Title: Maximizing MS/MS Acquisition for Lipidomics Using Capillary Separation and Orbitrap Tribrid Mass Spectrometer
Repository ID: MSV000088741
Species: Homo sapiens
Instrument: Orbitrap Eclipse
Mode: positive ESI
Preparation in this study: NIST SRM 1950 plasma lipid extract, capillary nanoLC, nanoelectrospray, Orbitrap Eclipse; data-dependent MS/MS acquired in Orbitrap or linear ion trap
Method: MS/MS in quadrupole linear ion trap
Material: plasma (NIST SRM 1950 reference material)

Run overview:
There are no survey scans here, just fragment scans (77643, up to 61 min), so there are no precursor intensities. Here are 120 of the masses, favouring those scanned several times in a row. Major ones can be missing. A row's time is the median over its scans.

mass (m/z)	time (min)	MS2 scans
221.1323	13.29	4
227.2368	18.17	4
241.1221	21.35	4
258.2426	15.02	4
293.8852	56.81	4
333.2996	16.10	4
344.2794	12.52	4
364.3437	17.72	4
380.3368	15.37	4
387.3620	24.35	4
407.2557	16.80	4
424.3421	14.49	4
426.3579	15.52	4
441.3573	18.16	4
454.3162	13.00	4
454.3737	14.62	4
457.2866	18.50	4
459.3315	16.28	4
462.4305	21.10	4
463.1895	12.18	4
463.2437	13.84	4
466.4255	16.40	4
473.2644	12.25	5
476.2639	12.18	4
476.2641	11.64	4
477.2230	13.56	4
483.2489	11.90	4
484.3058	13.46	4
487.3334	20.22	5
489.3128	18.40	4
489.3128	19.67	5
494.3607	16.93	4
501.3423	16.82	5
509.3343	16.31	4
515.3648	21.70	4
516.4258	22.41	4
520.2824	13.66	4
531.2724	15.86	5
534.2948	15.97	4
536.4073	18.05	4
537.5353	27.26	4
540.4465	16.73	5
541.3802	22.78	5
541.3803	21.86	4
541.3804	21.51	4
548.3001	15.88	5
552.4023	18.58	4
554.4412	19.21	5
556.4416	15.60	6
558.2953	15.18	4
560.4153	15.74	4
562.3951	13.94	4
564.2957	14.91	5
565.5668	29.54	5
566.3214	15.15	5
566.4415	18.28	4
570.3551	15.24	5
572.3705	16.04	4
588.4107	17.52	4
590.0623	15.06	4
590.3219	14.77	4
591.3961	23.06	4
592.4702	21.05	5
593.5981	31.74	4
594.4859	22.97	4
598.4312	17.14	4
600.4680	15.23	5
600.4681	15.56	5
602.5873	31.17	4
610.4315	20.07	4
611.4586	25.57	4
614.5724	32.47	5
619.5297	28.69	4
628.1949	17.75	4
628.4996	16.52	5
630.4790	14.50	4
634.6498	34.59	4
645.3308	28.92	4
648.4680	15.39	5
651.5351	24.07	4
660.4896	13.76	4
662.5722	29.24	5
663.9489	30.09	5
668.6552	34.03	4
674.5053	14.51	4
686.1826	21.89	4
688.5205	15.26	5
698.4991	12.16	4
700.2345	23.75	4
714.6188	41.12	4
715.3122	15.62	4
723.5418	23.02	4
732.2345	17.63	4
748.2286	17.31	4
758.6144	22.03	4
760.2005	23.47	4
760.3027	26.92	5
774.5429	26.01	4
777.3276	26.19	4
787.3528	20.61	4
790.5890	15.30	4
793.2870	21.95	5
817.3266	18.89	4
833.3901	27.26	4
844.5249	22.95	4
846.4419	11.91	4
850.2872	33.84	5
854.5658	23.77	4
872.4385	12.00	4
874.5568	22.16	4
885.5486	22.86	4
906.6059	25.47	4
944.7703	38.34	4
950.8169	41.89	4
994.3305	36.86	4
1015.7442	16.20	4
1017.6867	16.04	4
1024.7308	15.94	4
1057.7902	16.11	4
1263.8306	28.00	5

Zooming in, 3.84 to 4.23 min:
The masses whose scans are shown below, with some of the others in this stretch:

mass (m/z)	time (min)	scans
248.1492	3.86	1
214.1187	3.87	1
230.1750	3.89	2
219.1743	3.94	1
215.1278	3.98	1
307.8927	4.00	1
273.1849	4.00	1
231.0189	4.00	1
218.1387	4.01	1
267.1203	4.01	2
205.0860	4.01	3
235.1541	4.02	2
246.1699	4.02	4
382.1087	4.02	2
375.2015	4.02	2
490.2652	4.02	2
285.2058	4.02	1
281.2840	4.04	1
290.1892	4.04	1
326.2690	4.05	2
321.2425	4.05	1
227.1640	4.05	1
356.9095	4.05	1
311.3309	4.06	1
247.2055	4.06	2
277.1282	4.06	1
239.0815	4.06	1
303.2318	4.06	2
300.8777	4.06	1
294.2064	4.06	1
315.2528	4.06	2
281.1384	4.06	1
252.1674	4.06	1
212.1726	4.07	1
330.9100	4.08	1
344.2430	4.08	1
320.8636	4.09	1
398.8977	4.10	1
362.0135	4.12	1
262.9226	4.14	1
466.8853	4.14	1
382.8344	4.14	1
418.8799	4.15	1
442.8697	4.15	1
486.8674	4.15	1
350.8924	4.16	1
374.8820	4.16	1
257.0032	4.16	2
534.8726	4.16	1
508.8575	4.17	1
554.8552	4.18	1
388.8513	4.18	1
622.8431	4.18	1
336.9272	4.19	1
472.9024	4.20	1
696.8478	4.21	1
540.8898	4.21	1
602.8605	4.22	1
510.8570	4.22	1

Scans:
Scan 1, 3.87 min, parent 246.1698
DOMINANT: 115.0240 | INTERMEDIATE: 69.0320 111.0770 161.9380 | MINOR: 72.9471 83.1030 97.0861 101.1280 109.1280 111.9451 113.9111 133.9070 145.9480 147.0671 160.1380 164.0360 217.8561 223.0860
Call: Best ion formula, uncertain: C12H24NO4+. Much of the strong signal is not assigned to this ion.

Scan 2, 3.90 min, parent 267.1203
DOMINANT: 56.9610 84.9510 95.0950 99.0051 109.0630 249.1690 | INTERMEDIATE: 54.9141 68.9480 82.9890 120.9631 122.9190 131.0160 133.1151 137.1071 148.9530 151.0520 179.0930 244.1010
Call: Unassigned.

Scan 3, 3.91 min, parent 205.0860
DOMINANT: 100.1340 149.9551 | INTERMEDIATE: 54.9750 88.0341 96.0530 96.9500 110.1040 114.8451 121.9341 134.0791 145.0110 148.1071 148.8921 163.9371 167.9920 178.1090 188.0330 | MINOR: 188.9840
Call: Best ion formula, uncertain: C12H13O3+. Much of the strong signal is not assigned to this ion.

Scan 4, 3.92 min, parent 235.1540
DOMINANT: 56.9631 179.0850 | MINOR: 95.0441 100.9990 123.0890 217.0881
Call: Composition C11H23O5+; not identified further. A better scan would help confirm this.

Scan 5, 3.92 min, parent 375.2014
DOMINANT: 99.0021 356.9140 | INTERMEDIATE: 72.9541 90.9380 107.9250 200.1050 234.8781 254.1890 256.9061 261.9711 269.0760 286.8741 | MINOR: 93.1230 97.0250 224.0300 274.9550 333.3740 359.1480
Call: Unassigned.

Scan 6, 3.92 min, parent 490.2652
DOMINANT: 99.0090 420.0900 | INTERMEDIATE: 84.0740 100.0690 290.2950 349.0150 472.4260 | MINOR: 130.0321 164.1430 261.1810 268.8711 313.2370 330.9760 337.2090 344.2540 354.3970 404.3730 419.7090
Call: Not annotated.

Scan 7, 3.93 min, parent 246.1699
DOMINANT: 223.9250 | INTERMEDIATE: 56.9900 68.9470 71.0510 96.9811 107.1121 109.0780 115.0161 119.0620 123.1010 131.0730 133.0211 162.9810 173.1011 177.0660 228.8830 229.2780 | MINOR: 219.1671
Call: Best ion formula, uncertain: C12H24NO4+. Much of the strong signal is not assigned to this ion.

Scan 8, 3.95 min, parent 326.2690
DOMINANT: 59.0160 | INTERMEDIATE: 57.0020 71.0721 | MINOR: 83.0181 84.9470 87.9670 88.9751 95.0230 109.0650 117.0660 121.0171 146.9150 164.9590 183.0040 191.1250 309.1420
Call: Best ion formula, uncertain: C19H36NO3+. Much of the strong signal is not assigned to this ion.

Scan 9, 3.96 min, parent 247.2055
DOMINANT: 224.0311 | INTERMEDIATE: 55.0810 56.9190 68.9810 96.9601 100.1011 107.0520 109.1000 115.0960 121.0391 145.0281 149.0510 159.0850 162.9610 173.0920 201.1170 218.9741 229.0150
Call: Unknown.

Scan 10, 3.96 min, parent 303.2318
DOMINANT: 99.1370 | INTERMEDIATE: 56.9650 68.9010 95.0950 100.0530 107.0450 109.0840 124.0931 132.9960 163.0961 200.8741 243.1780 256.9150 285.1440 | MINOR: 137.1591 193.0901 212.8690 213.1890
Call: Best ion formula, uncertain: C20H31O2+. Much of the strong signal is not assigned to this ion.

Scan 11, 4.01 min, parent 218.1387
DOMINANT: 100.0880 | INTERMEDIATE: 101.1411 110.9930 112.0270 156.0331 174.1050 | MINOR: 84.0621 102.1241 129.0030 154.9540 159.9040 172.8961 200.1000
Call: Composition C10H20NO4+; not identified further. Much of the strong signal is not assigned to this ion.

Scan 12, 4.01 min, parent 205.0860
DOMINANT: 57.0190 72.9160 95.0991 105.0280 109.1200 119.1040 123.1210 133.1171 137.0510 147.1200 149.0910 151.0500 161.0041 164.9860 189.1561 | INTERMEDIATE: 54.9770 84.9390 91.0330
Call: Best ion formula, uncertain: C12H13O3+. A better scan would help confirm this. Much of the strong signal is not assigned to this ion.

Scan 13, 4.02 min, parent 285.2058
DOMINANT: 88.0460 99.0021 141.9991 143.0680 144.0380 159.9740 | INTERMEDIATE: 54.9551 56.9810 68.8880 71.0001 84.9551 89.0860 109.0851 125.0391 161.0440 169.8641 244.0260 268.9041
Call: No annotation.

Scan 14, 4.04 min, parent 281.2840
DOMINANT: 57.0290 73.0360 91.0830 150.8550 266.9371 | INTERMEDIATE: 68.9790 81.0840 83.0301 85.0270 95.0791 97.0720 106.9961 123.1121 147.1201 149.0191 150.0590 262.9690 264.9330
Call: Unassigned.

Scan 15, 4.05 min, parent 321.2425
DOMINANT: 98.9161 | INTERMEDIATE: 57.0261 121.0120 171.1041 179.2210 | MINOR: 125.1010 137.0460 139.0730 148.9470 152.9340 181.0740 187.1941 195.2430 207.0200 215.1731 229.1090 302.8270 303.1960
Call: Best ion formula, uncertain: C20H33O3+. Much of the strong signal is not assigned to this ion.

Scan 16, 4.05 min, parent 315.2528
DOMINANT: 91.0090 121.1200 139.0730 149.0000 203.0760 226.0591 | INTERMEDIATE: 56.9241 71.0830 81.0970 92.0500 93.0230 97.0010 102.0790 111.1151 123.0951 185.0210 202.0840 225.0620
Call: Best ion formula, uncertain: C18H35O4+. A better scan would help confirm this. Much of the strong signal is not assigned to this ion.

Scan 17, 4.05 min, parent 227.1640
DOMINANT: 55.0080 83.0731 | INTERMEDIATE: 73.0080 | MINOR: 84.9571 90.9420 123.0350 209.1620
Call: Composition C13H23O3+; not identified further. A better scan would help confirm this. Much of the strong signal is not assigned to this ion.

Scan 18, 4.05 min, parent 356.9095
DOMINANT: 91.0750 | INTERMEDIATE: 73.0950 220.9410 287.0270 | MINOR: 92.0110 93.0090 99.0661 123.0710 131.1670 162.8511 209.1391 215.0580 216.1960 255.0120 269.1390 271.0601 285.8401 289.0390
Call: No confident match or formula.

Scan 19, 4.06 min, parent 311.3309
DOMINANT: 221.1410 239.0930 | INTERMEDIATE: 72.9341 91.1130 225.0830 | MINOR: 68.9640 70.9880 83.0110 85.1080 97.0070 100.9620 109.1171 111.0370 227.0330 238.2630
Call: Likely siloxane background ion. A better scan would help confirm this. Estimated probability 0.93.

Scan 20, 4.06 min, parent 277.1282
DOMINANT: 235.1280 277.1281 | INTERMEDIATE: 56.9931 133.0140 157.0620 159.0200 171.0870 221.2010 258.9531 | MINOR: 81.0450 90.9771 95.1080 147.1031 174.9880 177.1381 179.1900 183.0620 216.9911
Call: No annotation.

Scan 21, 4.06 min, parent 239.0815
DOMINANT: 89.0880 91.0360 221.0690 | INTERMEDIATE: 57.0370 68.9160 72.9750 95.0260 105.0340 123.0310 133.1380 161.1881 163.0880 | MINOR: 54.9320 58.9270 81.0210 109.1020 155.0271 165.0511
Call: Best ion formula, uncertain: C14H11N2O2+.

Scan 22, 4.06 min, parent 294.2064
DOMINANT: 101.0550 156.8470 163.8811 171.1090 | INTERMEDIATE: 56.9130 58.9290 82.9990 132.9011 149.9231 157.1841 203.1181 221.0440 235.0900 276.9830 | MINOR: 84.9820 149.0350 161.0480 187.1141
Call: C17H28NO3+; most likely C17H27NO3 as [M+H]+. No structure assigned. Much of the strong signal is not assigned to this ion.

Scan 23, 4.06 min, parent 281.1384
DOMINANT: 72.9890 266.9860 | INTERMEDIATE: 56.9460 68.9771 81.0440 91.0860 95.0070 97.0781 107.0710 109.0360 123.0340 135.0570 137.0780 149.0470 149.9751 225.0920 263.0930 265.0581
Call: No confident match or formula.

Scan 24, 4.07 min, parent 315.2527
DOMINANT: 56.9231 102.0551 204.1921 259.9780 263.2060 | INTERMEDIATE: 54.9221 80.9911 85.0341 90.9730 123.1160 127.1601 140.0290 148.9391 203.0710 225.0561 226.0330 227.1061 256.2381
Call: Best ion formula, uncertain: C18H35O4+. Much of the strong signal is not assigned to this ion.

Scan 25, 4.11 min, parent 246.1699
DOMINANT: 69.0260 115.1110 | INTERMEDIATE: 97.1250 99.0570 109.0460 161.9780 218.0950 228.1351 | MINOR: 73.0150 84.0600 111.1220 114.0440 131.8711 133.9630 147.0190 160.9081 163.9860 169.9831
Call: Best ion formula, uncertain: C12H24NO4+. Much of the strong signal is not assigned to this ion.

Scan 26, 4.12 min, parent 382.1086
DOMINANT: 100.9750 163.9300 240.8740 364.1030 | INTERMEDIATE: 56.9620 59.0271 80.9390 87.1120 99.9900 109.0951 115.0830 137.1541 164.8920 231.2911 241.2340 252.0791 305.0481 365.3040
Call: Not annotated.

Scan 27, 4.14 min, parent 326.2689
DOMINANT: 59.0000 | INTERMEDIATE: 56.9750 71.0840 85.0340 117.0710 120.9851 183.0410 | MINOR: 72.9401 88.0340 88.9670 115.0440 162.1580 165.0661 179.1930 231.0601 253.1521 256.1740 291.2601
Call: Best ion formula, uncertain: C19H36NO3+.

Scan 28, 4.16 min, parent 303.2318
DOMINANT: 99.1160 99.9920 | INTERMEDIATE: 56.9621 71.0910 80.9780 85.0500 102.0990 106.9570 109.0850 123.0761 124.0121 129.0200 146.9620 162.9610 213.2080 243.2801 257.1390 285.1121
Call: Composition C20H31O2+; not identified further. Much of the strong signal is not assigned to this ion.

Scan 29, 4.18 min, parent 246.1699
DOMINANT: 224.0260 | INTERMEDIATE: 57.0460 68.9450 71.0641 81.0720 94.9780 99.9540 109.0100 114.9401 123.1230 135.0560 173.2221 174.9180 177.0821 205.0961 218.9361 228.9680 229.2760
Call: Best ion formula, uncertain: C12H24NO4+. Much of the strong signal is not assigned to this ion.

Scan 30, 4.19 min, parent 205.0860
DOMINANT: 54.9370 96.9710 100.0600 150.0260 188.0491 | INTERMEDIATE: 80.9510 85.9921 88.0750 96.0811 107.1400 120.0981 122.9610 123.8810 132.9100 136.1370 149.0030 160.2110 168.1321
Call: Best ion formula, uncertain: C12H13O3+. A better scan would help confirm this. Much of the strong signal is not assigned to this ion.

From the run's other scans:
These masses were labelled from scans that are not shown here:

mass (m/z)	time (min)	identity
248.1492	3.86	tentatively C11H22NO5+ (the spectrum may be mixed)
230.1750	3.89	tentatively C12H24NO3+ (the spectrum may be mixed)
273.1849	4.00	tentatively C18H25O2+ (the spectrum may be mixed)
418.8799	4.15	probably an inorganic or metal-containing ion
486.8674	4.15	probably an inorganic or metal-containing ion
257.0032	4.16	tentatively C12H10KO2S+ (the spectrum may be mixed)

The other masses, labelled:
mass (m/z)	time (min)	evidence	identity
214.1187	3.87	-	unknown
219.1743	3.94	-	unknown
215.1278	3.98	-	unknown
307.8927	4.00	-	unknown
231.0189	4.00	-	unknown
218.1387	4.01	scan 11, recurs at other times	probably C10H20NO4+ (the spectrum may be mixed) (perhaps background, or a peak's tail)
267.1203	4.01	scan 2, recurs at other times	unknown (perhaps background, or a peak's tail)
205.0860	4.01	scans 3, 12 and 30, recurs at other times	tentatively C12H13O3+ (the spectrum may be mixed) (perhaps background, or a peak's tail)
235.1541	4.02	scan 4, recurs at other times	probably C11H23O5+ (perhaps background, or a peak's tail)
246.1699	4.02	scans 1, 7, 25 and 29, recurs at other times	tentatively C12H24NO4+ (the spectrum may be mixed) (perhaps background, or a peak's tail)
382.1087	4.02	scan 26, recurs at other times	unknown (perhaps background, or a peak's tail)
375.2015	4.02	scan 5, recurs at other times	unknown (perhaps background, or a peak's tail)
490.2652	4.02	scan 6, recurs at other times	unknown (perhaps background, or a peak's tail)
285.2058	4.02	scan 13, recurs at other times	unknown (perhaps background, or a peak's tail)
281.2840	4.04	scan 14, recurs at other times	unknown (perhaps background, or a peak's tail)
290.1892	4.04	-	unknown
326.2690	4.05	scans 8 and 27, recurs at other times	tentatively C19H36NO3+ (the spectrum may be mixed) (perhaps background, or a peak's tail)
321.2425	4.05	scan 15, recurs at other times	tentatively C20H33O3+ (the spectrum may be mixed) (perhaps background, or a peak's tail)
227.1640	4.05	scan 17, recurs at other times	probably C13H23O3+ (the spectrum may be mixed) (perhaps background, or a peak's tail)
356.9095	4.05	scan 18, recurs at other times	unknown (perhaps background, or a peak's tail)
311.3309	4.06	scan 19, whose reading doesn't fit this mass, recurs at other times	unknown (perhaps background, or a peak's tail)
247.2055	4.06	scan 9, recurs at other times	unknown (perhaps background, or a peak's tail)
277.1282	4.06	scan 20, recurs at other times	unknown (perhaps background, or a peak's tail)
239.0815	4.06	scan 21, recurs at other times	tentatively C14H11N2O2+ (perhaps background, or a peak's tail)
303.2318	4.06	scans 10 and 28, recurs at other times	tentatively C20H31O2+ (the spectrum may be mixed) (perhaps background, or a peak's tail)
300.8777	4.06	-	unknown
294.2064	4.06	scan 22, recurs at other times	probably C17H27NO3 [M+H]+ (the spectrum may be mixed) (perhaps background, or a peak's tail)
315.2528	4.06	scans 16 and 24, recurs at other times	tentatively C18H35O4+ (the spectrum may be mixed) (perhaps background, or a peak's tail)
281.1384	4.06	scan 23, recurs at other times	unknown (perhaps background, or a peak's tail)
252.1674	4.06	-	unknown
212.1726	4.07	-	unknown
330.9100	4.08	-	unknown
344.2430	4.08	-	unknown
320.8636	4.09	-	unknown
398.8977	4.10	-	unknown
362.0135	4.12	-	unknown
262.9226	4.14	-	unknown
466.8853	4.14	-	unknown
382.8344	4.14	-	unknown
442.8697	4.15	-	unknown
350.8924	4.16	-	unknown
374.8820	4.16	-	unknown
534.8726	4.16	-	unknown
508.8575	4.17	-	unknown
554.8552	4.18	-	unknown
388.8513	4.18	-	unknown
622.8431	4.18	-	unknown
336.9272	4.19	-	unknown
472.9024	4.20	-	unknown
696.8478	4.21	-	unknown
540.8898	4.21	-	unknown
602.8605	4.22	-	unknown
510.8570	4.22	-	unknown